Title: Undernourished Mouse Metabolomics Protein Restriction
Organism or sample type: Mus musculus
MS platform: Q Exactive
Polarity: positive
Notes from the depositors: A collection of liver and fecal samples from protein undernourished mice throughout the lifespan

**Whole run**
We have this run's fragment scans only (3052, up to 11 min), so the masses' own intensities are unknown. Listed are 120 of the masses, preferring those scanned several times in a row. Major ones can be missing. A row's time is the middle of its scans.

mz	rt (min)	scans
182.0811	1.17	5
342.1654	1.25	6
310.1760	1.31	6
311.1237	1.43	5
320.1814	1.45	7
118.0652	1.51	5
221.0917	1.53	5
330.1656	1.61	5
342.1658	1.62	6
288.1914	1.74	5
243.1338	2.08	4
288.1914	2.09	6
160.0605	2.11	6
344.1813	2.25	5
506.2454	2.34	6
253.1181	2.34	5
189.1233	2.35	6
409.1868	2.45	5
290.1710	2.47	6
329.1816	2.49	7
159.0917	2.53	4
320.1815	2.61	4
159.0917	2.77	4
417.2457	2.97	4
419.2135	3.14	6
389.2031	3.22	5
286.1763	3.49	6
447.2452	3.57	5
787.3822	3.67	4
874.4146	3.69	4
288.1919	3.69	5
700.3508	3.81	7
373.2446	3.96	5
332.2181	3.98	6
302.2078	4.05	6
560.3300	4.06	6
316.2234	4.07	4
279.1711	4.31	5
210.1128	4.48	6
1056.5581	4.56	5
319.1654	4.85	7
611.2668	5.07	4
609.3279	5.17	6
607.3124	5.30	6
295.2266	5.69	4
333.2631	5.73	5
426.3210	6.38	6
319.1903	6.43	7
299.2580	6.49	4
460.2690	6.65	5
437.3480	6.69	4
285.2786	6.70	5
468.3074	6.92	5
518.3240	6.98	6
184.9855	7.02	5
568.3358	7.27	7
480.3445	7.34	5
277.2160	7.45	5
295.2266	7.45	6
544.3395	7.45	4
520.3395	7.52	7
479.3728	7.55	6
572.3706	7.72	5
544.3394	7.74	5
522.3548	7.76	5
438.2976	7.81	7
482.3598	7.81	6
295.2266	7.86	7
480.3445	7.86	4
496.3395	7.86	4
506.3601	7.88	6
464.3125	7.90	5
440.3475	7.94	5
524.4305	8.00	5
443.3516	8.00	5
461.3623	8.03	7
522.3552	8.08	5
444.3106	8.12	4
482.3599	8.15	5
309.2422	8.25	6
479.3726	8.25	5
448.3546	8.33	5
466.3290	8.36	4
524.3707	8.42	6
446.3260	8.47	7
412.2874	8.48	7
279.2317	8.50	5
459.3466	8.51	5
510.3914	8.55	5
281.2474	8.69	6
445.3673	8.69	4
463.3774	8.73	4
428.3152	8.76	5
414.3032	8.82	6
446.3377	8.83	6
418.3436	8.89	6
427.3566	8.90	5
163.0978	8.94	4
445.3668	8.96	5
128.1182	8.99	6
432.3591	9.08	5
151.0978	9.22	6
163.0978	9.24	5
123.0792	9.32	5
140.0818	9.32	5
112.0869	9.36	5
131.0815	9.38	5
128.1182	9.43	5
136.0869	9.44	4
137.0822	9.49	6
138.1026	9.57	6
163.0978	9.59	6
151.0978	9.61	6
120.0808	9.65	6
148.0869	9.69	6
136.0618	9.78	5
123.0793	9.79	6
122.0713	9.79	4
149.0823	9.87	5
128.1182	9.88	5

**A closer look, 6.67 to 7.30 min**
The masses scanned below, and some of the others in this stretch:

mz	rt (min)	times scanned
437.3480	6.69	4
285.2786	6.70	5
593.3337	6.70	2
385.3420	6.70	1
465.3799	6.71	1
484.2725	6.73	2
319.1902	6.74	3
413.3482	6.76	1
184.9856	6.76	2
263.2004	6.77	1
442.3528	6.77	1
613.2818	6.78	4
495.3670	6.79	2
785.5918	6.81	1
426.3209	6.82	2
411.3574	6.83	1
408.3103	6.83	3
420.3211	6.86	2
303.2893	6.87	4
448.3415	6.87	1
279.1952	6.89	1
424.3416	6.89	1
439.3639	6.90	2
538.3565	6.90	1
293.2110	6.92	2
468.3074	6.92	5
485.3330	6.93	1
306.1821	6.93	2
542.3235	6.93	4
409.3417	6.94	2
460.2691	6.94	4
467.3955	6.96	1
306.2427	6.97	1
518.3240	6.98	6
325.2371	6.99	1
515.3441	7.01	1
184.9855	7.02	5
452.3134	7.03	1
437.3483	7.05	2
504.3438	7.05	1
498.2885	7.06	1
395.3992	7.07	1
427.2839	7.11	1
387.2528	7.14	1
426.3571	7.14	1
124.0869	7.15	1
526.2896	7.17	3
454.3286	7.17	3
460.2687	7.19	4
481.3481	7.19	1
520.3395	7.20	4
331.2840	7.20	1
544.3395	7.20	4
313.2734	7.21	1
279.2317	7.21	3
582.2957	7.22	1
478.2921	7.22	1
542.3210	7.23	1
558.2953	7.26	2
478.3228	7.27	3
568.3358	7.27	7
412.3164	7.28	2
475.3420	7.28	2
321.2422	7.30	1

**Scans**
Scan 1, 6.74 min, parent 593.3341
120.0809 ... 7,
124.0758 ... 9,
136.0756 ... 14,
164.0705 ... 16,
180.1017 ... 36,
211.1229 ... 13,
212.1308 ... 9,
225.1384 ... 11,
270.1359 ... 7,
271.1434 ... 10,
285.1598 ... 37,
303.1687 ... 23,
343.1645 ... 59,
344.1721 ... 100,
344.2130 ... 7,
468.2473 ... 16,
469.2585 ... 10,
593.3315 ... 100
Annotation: Ion C33H45N4O6+, likely [M+H]+ of C33H44N4O6; structure open.
Candidates for C33H44N4O6 [M+H]+, with the chance of each:
- CCC1=C(C)C(CC2=NC(=Cc3[nH]c(CC4NC(=O)C(C)C4CC)c(C)c3CCC(=O)O)C(CCC(=O)O)=C2C)NC1=O (in silico) 17%
- none of these 83%
Peak assignments:
- 593.3315: C33H45N4O6+ (precursor)
- 469.2585: C28H37O6+ (C5H8N4 lost)
- 468.2473: C26H34N3O5+ (C7H11NO lost)
- 344.1721: C19H24N2O4+•
- 343.1645: C19H23N2O4+
- 285.1598: C17H21N2O2+
- 271.1434: C16H19N2O2+
- 225.1384: C15H17N2+
- 211.1229: C14H15N2+
- 180.1017: C10H14NO2+
- 164.0705: C9H10NO2+
- 136.0756: C8H10NO+
- 124.0758: C7H10NO+
- 120.0809: C8H10N+

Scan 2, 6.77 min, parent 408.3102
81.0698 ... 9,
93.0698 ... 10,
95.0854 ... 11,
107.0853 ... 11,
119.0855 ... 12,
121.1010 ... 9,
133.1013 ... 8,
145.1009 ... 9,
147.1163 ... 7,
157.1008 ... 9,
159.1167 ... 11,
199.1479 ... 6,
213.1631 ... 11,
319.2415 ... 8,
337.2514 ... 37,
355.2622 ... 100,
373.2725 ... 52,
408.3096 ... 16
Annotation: [M+NH4]+ of C24H38O4; a weak lead is 7alpha-hydroxy-3-oxo-5beta-cholan-24-oate, CC(CCC(=O)O)C1CCC2C3C(O)CC4CC(=O)CCC4(C)C3CCC12C or something close to it.
Peak assignments:
- 408.3096: C24H42NO4+ (precursor)
- 373.2725: C24H37O3+ (H2O + NH3 lost)
- 355.2622: C24H35O2+ (2 H2O + NH3 lost)
- 337.2514: C24H33O+
- 319.2415: C24H31+
- 213.1631: C16H21+
- 199.1479: C15H19+
- 159.1167: C12H15+
- 157.1008: C12H13+
- 147.1163: C11H15+
- 145.1009: C11H13+
- 133.1013: C10H13+
- 121.1010: C9H13+
- 119.0855: C9H11+
- 107.0853: C8H11+
- 95.0854: C7H11+
- 93.0698: C7H9+
- 81.0698: C6H9+

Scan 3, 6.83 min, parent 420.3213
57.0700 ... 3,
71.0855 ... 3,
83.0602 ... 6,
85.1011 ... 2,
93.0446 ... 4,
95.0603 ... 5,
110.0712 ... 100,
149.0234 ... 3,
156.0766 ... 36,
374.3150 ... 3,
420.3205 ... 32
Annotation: A weak lead: FA 18:1 amide of histidine, C24H41N3O3, [M+H]+.
Peak assignments:
- 420.3205: C24H42N3O3+ (precursor)
- 156.0766: C6H10N3O2+
- 110.0712: C5H8N3+
- 95.0603: C5H7N2+
- 93.0446: C5H5N2+
- 83.0602: C4H7N2+

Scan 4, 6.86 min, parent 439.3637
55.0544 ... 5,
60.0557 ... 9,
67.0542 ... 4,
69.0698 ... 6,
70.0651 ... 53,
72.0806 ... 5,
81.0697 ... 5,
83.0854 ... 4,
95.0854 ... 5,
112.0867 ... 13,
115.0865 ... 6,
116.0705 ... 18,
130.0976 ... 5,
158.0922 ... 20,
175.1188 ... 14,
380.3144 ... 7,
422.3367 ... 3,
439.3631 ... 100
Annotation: A weak lead: FA 18:1 amide of arginine, C24H46N4O3, [M+H]+.
Peak assignments:
- 439.3631: C24H47N4O3+ (precursor)
- 422.3367: C24H44N3O3+ (NH3 lost)
- 175.1188: C6H15N4O2+
- 158.0922: C6H12N3O2+
- 130.0976: C5H12N3O+
- 116.0705: C5H10NO2+
- 115.0865: C5H11N2O+
- 112.0867: C5H10N3+
- 95.0854: C7H11+
- 83.0854: C6H11+
- 81.0697: C6H9+
- 72.0806: C4H10N+
- 70.0651: C4H8N+
- 69.0698: C5H9+
- 67.0542: C5H7+
- 55.0544: C4H7+

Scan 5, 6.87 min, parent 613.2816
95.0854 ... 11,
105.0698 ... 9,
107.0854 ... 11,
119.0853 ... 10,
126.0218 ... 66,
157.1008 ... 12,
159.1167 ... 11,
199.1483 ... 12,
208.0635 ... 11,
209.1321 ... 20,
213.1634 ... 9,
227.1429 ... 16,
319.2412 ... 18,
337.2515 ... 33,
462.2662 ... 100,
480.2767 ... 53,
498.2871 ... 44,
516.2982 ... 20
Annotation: The ion is C26H49N2O10S2+.
Peak assignments:
- 516.2982: C26H46NO7S+ (H3NO3S lost)
- 227.1429: C16H19O+
- 213.1634: C16H21+
- 208.0635: C7H14NO4S+
- 199.1483: C15H19+
- 159.1167: C12H15+
- 157.1008: C12H13+
- 126.0218: C2H8NO3S+
- 119.0853: C9H11+
- 107.0854: C8H11+
- 105.0698: C8H9+
- 95.0854: C7H11+

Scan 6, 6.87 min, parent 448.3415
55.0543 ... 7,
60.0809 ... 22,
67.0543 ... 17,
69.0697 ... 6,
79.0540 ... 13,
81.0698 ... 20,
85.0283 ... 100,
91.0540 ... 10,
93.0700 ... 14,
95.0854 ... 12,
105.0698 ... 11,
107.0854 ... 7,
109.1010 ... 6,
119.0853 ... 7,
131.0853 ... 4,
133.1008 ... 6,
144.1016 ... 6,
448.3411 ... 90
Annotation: [M+H]+ of CAR 20:4, C27H45NO4; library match, given at the level the spectrum supports.
Peak assignments:
- 448.3411: C27H46NO4+ (precursor)
- 144.1016: C7H14NO2+
- 133.1008: C10H13+
- 131.0853: C10H11+
- 119.0853: C9H11+
- 109.1010: C8H13+
- 107.0854: C8H11+
- 105.0698: C8H9+
- 95.0854: C7H11+
- 93.0700: C7H9+
- 91.0540: C7H7+
- 85.0283: C4H5O2+
- 81.0698: C6H9+
- 79.0540: C6H7+
- 69.0697: C5H9+
- 67.0543: C5H7+
- 60.0809: C3H10N+
- 55.0543: C4H7+

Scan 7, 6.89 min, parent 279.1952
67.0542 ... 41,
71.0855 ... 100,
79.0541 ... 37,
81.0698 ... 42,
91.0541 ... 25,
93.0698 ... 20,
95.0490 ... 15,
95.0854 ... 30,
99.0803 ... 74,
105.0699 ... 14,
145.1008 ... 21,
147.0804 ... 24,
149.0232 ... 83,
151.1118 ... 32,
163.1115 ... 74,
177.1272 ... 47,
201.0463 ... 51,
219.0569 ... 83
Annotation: The ion is C17H27O3+.
Peak assignments:
- 177.1272: C12H17O+ (C5H10O2 lost)
- 163.1115: C11H15O+ (C6H12O2 lost)
- 151.1118: C10H15O+ (C7H12O2 lost)
- 147.0804: C10H11O+ (C7H16O2 lost)
- 145.1008: C11H13+ (C6H14O3 lost)
- 105.0699: C8H9+ (C9H18O3 lost)
- 99.0803: C6H11O+ (C11H16O2 lost)
- 95.0854: C7H11+ (C10H16O3 lost)
- 95.0490: C6H7O+ (C11H20O2 lost)
- 93.0698: C7H9+ (C10H18O3 lost)
- 91.0541: C7H7+ (C10H20O3 lost)
- 81.0698: C6H9+ (C11H18O3 lost)
- 79.0541: C6H7+
- 71.0855: C5H11+
- 67.0542: C5H7+

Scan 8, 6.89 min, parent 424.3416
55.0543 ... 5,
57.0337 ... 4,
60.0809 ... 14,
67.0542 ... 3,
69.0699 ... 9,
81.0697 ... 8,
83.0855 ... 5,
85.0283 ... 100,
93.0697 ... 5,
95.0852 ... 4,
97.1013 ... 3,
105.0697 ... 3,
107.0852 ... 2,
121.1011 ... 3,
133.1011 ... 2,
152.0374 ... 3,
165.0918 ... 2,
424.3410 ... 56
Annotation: The ion is C25H46NO4+.
Peak assignments:
- 424.3410: C25H46NO4+ (precursor)
- 93.0697: C7H9+
- 85.0283: C4H5O2+
- 83.0855: C6H11+
- 81.0697: C6H9+
- 69.0699: C5H9+
- 60.0809: C3H10N+
- 55.0543: C4H7+

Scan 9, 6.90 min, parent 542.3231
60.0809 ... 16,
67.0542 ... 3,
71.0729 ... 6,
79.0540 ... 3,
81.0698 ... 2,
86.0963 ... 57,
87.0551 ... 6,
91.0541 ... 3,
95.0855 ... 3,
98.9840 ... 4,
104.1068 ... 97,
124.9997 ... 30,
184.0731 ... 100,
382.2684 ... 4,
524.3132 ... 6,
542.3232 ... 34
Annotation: Fragments are those of a lysophosphatidylcholine. Mass fits LPC 20:5, C28H48NO7P, as [M+H]+.
Peak assignments:
- 542.3232: C28H49NO7P+ (precursor)
- 524.3132: C28H47NO6P+ (H2O lost)
- 184.0731: C5H15NO4P+
- 124.9997: C2H6O4P+
- 104.1068: C5H14NO+
- 98.9840: H4O4P+
- 86.0963: C5H12N+
- 60.0809: C3H10N+

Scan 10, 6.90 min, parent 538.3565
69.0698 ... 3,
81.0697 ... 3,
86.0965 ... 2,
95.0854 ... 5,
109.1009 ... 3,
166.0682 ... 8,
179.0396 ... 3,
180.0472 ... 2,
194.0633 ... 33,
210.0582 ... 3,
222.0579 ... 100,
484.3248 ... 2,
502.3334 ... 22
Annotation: Low-mass fragments fit 95.0854 C7H11+. Candidate ion formulas, none certain: C30H52NO5S+, score 0.38. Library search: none.

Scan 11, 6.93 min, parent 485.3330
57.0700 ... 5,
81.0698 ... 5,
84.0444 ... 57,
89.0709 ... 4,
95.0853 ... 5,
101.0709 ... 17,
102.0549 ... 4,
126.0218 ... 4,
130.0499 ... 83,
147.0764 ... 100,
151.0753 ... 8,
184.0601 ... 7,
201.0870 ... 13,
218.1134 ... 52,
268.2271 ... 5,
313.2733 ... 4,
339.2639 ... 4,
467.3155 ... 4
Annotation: Ion C24H45N4O6+, likely [M+H]+ of C24H44N4O6; structure open.
Candidates for C24H44N4O6 [M+H]+, with the chance of each:
- CCCCCCCCCCCCCC(=O)NCC(=O)NC(C)C(=O)NC(CCC(N)=O)C(=O)O 49%
- none of these 51%
Peak assignments:
- 339.2639: C19H35N2O3+ (C5H10N2O3 lost)
- 313.2733: C19H37O3+ (C5H8N4O3 lost)
- 268.2271: C16H30NO2+
- 218.1134: C8H16N3O4+
- 201.0870: C8H13N2O4+
- 184.0601: C8H10NO4+
- 151.0753: C9H11O2+
- 147.0764: C5H11N2O3+
- 130.0499: C5H8NO3+
- 102.0549: C4H8NO2+
- 101.0709: C4H9N2O+
- 95.0853: C7H11+
- 89.0709: C3H9N2O+
- 84.0444: C4H6NO+
- 81.0698: C6H9+
- 57.0700: C4H9+

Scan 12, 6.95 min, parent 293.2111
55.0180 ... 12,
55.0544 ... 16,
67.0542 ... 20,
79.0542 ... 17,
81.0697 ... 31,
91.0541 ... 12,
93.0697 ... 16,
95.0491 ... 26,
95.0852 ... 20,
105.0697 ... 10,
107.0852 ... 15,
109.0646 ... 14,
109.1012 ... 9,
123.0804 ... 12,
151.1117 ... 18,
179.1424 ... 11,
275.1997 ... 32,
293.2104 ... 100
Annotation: The ion is C18H29O3+. Class: Fatty Acyls.
Peak assignments:
- 293.2104: C18H29O3+ (precursor)
- 275.1997: C18H27O2+ (H2O lost)
- 179.1424: C12H19O+ (C6H10O2 lost)
- 151.1117: C10H15O+ (C8H14O2 lost)
- 123.0804: C8H11O+ (C10H18O2 lost)
- 109.1012: C8H13+ (C10H16O3 lost)
- 109.0646: C7H9O+ (C11H20O2 lost)
- 107.0852: C8H11+ (C10H18O3 lost)
- 105.0697: C8H9+ (C10H20O3 lost)
- 95.0852: C7H11+ (C11H18O3 lost)
- 95.0491: C6H7O+ (C12H22O2 lost)
- 93.0697: C7H9+
- 91.0541: C7H7+
- 81.0697: C6H9+
- 79.0542: C6H7+
- 67.0542: C5H7+
- 55.0544: C4H7+
- 55.0180: C3H3O+

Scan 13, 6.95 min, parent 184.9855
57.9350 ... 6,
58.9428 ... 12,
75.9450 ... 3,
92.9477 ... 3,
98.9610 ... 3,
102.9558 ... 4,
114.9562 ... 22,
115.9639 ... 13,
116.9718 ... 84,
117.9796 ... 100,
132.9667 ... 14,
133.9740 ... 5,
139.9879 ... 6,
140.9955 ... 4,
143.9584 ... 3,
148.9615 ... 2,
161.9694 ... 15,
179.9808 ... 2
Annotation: Likely inorganic or metal-containing ion.

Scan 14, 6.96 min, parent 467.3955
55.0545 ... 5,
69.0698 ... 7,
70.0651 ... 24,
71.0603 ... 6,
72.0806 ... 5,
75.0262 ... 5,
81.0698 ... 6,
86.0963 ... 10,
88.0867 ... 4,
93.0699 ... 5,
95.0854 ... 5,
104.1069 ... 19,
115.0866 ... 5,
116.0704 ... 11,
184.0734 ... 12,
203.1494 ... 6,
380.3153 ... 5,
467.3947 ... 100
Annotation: Low-mass fragments fit 116.0704 C5H10NO2+, 115.0866 C5H11N2O+, 104.1069 C5H14NO+, 95.0854 C7H11+, 93.0699 C7H9+, 88.0867 C3H10N3+, 86.0963 C5H12N+, 81.0698 C6H9+, 72.0806 C4H10N+, 71.0603 C3H7N2+, 70.0651 C4H8N+, 69.0698 C5H9+, 55.0545 C4H7+. Candidate ion formulas, none certain: C26H51N4O3+, score 0.47. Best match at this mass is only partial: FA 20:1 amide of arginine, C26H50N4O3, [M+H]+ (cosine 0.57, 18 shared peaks). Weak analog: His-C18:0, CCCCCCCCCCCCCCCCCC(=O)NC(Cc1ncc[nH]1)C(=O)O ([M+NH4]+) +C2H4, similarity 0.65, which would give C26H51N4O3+.

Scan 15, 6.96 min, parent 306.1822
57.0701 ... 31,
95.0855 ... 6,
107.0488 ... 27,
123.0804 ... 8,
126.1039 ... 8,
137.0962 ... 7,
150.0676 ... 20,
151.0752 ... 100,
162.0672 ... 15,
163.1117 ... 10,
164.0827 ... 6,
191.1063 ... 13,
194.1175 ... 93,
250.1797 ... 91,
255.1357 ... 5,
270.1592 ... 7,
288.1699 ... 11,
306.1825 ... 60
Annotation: Candidate ion formulas, none certain: C16H24N3O3+, score 0.55. The first would be C16H23N3O3 as [M+H]+. Assuming C16H24N3O3+: fragments: 288.1699 C16H22N3O2+, 270.1592 C16H20N3O+, 250.1797 C15H24NO2+, 194.1175 C11H16NO2+, 191.1063 C12H15O2+, 163.1117 C11H15O+, 151.0752 C9H11O2+, 137.0962 C9H13O+, 123.0804 C8H11O+, 107.0488 C7H7O+, 95.0855 C7H11+, 57.0701 C4H9+. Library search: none.

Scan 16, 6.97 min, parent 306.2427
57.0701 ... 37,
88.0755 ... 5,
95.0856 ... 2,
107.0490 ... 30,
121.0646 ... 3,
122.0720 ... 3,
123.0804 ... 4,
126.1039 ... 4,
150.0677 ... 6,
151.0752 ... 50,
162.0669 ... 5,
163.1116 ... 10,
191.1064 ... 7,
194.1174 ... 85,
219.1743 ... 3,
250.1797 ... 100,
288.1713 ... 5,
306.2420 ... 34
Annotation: The ion is C19H32NO2+. Class: Benzene and substituted derivatives.
Peak assignments:
- 306.2420: C19H32NO2+ (precursor)
- 250.1797: C15H24NO2+ (C4H8 lost)
- 194.1174: C11H16NO2+ (C8H16 lost)
- 191.1064: C12H15O2+ (C7H17N lost)
- 163.1116: C11H15O+ (C8H17NO lost)
- 151.0752: C9H11O2+ (C10H21N lost)
- 107.0490: C7H7O+ (C12H25NO lost)
- 88.0755: C4H10NO+
- 57.0701: C4H9+

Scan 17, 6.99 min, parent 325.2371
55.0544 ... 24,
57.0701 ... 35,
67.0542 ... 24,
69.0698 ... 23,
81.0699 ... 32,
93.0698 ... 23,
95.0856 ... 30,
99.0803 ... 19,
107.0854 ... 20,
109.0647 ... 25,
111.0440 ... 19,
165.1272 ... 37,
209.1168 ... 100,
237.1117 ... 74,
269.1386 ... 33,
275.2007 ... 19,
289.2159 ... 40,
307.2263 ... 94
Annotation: Ion C19H33O4+, likely [M+H]+ of C19H32O4; structure open.
Peak assignments:
- 307.2263: C19H31O3+ (H2O lost)
- 289.2159: C19H29O2+ (2 H2O lost)
- 275.2007: C18H27O2+
- 209.1168: C12H17O3+ (C7H16O lost)
- 165.1272: C11H17O+ (C8H16O3 lost)
- 111.0440: C6H7O2+
- 109.0647: C7H9O+
- 107.0854: C8H11+
- 99.0803: C6H11O+
- 95.0856: C7H11+
- 93.0698: C7H9+
- 81.0699: C6H9+
- 69.0698: C5H9+
- 67.0542: C5H7+
- 57.0701: C4H9+
- 55.0544: C4H7+

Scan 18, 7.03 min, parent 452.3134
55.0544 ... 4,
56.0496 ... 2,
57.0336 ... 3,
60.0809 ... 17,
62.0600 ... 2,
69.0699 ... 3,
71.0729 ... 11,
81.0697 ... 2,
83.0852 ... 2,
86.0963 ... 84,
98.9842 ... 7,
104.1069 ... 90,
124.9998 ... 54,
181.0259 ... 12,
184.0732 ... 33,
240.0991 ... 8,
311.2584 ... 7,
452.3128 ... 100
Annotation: Ion C22H47NO6P+, likely [M+H]+ of C22H46NO6P; structure open.
Peak assignments:
- 452.3128: C22H47NO6P+ (precursor)
- 311.2584: C19H35O3+
- 240.0991: C8H19NO5P+
- 184.0732: C5H15NO4P+
- 181.0259: C5H10O5P+
- 124.9998: C2H6O4P+
- 104.1069: C5H14NO+
- 98.9842: H4O4P+
- 86.0963: C5H12N+
- 60.0809: C3H10N+
- 55.0544: C4H7+

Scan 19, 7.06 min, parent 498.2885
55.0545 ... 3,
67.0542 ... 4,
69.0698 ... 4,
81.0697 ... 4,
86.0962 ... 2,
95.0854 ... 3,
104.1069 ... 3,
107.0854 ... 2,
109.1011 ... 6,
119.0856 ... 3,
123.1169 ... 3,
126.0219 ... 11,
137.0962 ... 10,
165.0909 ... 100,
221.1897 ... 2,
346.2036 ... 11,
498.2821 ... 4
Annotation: Ion C26H44NO6S+, likely [M+H]+ of C26H43NO6S; structure open.
Candidates for C26H43NO6S [M+H]+, with the chance of each:
- Cc1c(C)c2c(c(C)c1O)CCC(C)(CCCC(C)CCCC(C)C(=O)NCCS(=O)(=O)O)O2 (in silico) 16%
- none of these 84%
Peak assignments:
- 498.2821: C26H44NO6S+ (precursor)
- 346.2036: C17H32NO4S+ (C9H12O2 lost)
- 165.0909: C10H13O2+
- 137.0962: C9H13O+
- 126.0219: C2H8NO3S+
- 109.1011: C8H13+

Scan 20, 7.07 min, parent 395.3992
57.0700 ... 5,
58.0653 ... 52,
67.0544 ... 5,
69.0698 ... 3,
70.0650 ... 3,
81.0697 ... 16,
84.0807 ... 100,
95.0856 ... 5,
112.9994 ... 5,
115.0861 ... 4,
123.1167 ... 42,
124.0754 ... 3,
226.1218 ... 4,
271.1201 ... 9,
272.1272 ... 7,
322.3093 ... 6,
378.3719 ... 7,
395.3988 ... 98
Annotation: [M+H]+ of C25H50N2O; a weak lead is N-(2,2,6,6-tetramethylpiperidin-4-yl)hexadecanamide, CCCCCCCCCCCCCCCC(=O)NC1CC(C)(C)NC(C)(C)C1 or something close to it.
Peak assignments:
- 395.3988: C25H51N2O+ (precursor)
- 378.3719: C25H48NO+ (NH3 lost)
- 322.3093: C21H40NO+ (C4H11N lost)
- 123.1167: C9H15+
- 95.0856: C7H11+
- 84.0807: C5H10N+
- 81.0697: C6H9+
- 67.0544: C5H7+
- 58.0653: C3H8N+
- 57.0700: C4H9+

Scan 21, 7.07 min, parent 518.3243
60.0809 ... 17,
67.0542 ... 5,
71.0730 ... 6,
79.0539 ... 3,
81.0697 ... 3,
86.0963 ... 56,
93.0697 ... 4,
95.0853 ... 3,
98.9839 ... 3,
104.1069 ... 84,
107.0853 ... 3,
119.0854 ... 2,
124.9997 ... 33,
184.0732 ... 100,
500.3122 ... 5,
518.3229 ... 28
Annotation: Lipid: LPC 18:3 (C26H48NO7P, [M+H]+). The chain is known only by its carbons and double bonds.
Peak assignments:
- 518.3229: C26H49NO7P+ (precursor)
- 500.3122: C26H47NO6P+ (H2O lost)
- 184.0732: C5H15NO4P+
- 124.9997: C2H6O4P+
- 104.1069: C5H14NO+
- 93.0697: C7H9+
- 86.0963: C5H12N+
- 67.0542: C5H7+
- 60.0809: C3H10N+

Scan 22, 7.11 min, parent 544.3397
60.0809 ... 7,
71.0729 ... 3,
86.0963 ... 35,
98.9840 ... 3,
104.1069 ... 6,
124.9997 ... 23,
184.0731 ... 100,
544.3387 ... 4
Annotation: [M+H]+ of LPC 20:4, C28H50NO7P (rule-based lipid annotation).
Peak assignments:
- 544.3387: C28H51NO7P+ (precursor)
- 184.0731: C5H15NO4P+
- 124.9997: C2H6O4P+
- 104.1069: C5H14NO+
- 86.0963: C5H12N+
- 60.0809: C3H10N+

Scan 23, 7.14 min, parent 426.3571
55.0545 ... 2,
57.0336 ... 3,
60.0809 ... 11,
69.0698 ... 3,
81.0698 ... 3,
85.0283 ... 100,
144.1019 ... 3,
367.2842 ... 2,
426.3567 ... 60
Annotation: The ion is C25H48NO4+.
Peak assignments:
- 426.3567: C25H48NO4+ (precursor)
- 85.0283: C4H5O2+
- 60.0809: C3H10N+

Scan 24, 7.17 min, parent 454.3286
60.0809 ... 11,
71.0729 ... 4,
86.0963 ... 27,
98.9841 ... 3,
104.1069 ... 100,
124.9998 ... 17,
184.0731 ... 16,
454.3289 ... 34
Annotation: Likely the lipid LPC O-14:0 (C22H48NO6P, [M+H]+).
Peak assignments:
- 454.3289: C22H49NO6P+ (precursor)
- 184.0731: C5H15NO4P+
- 124.9998: C2H6O4P+
- 104.1069: C5H14NO+
- 86.0963: C5H12N+
- 60.0809: C3H10N+

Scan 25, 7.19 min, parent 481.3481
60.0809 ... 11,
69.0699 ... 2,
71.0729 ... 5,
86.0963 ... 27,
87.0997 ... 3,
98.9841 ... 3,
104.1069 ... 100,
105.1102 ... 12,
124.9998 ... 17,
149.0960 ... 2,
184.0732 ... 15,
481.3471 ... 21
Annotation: The ion is C24H51NO6P+. The selected precursor is its M+1 isotope peak.

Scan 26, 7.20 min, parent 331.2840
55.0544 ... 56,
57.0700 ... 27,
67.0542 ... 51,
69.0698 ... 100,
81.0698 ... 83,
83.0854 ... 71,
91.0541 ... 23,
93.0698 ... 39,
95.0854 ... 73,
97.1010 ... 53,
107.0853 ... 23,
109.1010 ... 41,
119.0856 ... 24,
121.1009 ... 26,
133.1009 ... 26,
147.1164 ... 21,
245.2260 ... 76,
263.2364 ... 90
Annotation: Ion C19H39O4+, likely [M+H]+ of C19H38O4; structure open.
Candidates for C19H38O4 [M+H]+, with the chance of each:
- methyl 9,18-dihydroxyoctadecanoate, COC(=O)CCCCCCCC(O)CCCCCCCCCO 18%
- methyl 10,18-dihydroxyoctadecanoate, COC(=O)CCCCCCCCC(O)CCCCCCCCO 16%
- methyl 9,10-dihydroxyoctadecanoate, CCCCCCCCC(O)C(O)CCCCCCCC(=O)OC 4%
- none of these 62%
Peak assignments:
- 263.2364: C18H31O+
- 245.2260: C18H29+
- 147.1164: C11H15+
- 133.1009: C10H13+
- 121.1009: C9H13+
- 119.0856: C9H11+
- 109.1010: C8H13+
- 107.0853: C8H11+
- 97.1010: C7H13+
- 95.0854: C7H11+
- 93.0698: C7H9+
- 91.0541: C7H7+
- 83.0854: C6H11+
- 81.0698: C6H9+
- 69.0698: C5H9+
- 67.0542: C5H7+
- 57.0700: C4H9+
- 55.0544: C4H7+

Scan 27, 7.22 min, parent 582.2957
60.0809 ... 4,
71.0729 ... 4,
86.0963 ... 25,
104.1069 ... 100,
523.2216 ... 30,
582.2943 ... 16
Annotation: Appears at about the same time as scan 22, and the two masses fit one molecule, C28H50NO7P, as [M+H]+ there and [M+K]+ here. So this ion is probably C28H50KNO7P+.
Peak assignments:
- 582.2943: C28H50KNO7P+ (precursor)
- 523.2216: C25H41KO7P+ (C3H9N lost)
- 104.1069: C5H14NO+
- 86.0963: C5H12N+

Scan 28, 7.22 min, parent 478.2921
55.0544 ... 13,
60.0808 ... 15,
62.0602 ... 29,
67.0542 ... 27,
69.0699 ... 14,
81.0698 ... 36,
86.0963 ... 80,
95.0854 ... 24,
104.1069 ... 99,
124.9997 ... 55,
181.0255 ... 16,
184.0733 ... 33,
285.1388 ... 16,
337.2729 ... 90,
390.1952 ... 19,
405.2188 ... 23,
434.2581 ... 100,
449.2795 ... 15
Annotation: The ion is C23H45NO7P+.
Peak assignments:
- 337.2729: C21H37O3+ (C2H8NO4P lost)
- 184.0733: C5H15NO4P+
- 181.0255: C5H10O5P+
- 124.9997: C2H6O4P+
- 104.1069: C5H14NO+
- 95.0854: C7H11+
- 86.0963: C5H12N+
- 81.0698: C6H9+
- 69.0699: C5H9+
- 67.0542: C5H7+
- 62.0602: C2H8NO+
- 60.0808: C3H10N+
- 55.0544: C4H7+

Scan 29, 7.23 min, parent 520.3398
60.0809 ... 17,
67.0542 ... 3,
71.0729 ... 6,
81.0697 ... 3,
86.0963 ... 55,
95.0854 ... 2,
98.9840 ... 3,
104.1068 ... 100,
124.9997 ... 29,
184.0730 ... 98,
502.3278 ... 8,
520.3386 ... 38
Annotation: Lipid: LPC 18:2 (C26H50NO7P, [M+H]+). Double-bond position and branching are not determined.
Peak assignments:
- 520.3386: C26H51NO7P+ (precursor)
- 502.3278: C26H49NO6P+ (H2O lost)
- 184.0730: C5H15NO4P+
- 124.9997: C2H6O4P+
- 104.1068: C5H14NO+
- 86.0963: C5H12N+
- 60.0809: C3H10N+

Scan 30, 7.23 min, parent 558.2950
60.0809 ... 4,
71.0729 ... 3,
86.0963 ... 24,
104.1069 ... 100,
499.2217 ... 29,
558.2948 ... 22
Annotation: Comes out with scan 29, and together they fit one molecule, C26H50NO7P, as [M+H]+ there and [M+K]+ here. A weak lead: LPC 18:2, C26H50NO7P, [M+K]+.
Peak assignments:
- 558.2948: C26H50KNO7P+ (precursor)
- 499.2217: C23H41KO7P+ (C3H9N lost)
- 104.1069: C5H14NO+
- 86.0963: C5H12N+

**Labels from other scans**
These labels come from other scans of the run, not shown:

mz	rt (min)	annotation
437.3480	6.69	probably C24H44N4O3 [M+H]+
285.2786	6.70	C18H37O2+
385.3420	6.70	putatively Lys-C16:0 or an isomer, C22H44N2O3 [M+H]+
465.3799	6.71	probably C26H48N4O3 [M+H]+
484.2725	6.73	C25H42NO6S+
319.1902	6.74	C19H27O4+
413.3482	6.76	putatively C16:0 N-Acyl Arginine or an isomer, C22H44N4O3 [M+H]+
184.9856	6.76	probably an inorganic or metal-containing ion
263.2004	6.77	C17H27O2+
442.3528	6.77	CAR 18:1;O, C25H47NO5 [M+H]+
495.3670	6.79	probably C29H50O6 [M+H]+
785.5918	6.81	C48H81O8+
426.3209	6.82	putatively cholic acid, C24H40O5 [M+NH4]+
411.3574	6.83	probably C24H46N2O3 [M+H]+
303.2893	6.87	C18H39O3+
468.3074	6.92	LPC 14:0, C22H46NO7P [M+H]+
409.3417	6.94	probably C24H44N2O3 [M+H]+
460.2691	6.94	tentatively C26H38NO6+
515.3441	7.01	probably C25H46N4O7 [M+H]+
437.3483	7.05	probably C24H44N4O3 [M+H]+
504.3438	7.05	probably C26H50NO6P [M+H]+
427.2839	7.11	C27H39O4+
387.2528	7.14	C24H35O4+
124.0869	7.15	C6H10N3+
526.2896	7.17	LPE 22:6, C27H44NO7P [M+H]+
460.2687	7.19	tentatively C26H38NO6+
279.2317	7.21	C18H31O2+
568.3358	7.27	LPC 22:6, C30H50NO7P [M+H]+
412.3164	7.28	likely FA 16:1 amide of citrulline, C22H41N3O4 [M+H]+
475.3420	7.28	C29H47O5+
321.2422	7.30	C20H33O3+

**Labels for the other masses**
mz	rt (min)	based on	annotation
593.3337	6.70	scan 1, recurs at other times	probably C33H44N4O6 [M+H]+ (perhaps background, or a peak's tail)
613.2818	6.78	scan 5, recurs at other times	C26H49N2O10S2+ (perhaps background, or a peak's tail)
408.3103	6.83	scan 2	tentatively 7alpha-hydroxy-3-oxo-5beta-cholan-24-oate or an isomer, C24H38O4 [M+NH4]+
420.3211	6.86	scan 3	tentatively FA 18:1 amide of histidine, C24H41N3O3 [M+H]+
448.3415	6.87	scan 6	putatively CAR 20:4, C27H45NO4 [M+H]+
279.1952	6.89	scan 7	C17H27O3+
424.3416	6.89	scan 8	C25H46NO4+
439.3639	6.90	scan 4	tentatively FA 18:1 amide of arginine, C24H46N4O3 [M+H]+
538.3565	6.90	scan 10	unlabelled
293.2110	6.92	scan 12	C18H29O3+
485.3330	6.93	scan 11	probably C24H44N4O6 [M+H]+
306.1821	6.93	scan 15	unlabelled
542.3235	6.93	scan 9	LPC 20:5, C28H48NO7P [M+H]+
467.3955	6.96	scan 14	unlabelled
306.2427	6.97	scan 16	C19H32NO2+
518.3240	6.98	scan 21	LPC 18:3, C26H48NO7P [M+H]+
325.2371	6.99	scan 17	probably C19H32O4 [M+H]+
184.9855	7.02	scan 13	probably an inorganic or metal-containing ion
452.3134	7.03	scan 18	probably C22H46NO6P [M+H]+
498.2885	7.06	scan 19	probably C26H43NO6S [M+H]+
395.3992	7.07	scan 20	tentatively N-(2,2,6,6-tetramethylpiperidin-4-yl)hexadecanamide or an isomer, C25H50N2O [M+H]+, usually a lab contaminant
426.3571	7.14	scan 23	C25H48NO4+
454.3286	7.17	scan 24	likely LPC O-14:0, C22H48NO6P [M+H]+
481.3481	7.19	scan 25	perhaps an isotope peak of C24H51NO6P+
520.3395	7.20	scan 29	LPC 18:2, C26H50NO7P [M+H]+
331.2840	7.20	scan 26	probably C19H38O4 [M+H]+
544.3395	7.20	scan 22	LPC 20:4, C28H50NO7P [M+H]+
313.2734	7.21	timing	probably [M+H-H2O]+ of the molecule that gives 331.2840 (C19H38O4)
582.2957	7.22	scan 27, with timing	probably [M+K]+ of the molecule that gives 544.3395 (LPC 20:4)
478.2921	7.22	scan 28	C23H45NO7P+
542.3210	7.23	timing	probably [M+Na]+ of the molecule that gives 520.3395 (LPC 18:2)
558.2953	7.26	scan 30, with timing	probably [M+K]+ of the molecule that gives 520.3395 (LPC 18:2)
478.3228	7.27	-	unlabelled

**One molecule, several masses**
- At 7.20 min, 3 masses probably come from one molecule, LPC 18:2 (C26H50NO7P): 520.3395 [M+H]+, 542.3210 [M+Na]+ and 558.2953 [M+K]+.
- At 7.20 min, 2 masses probably come from one molecule, C19H38O4: 331.2840 [M+H]+ and 313.2734 [M+H-H2O]+.
- At 7.20 min, 2 masses probably come from one molecule, LPC 20:4 (C28H50NO7P): 544.3395 [M+H]+ and 582.2957 [M+K]+.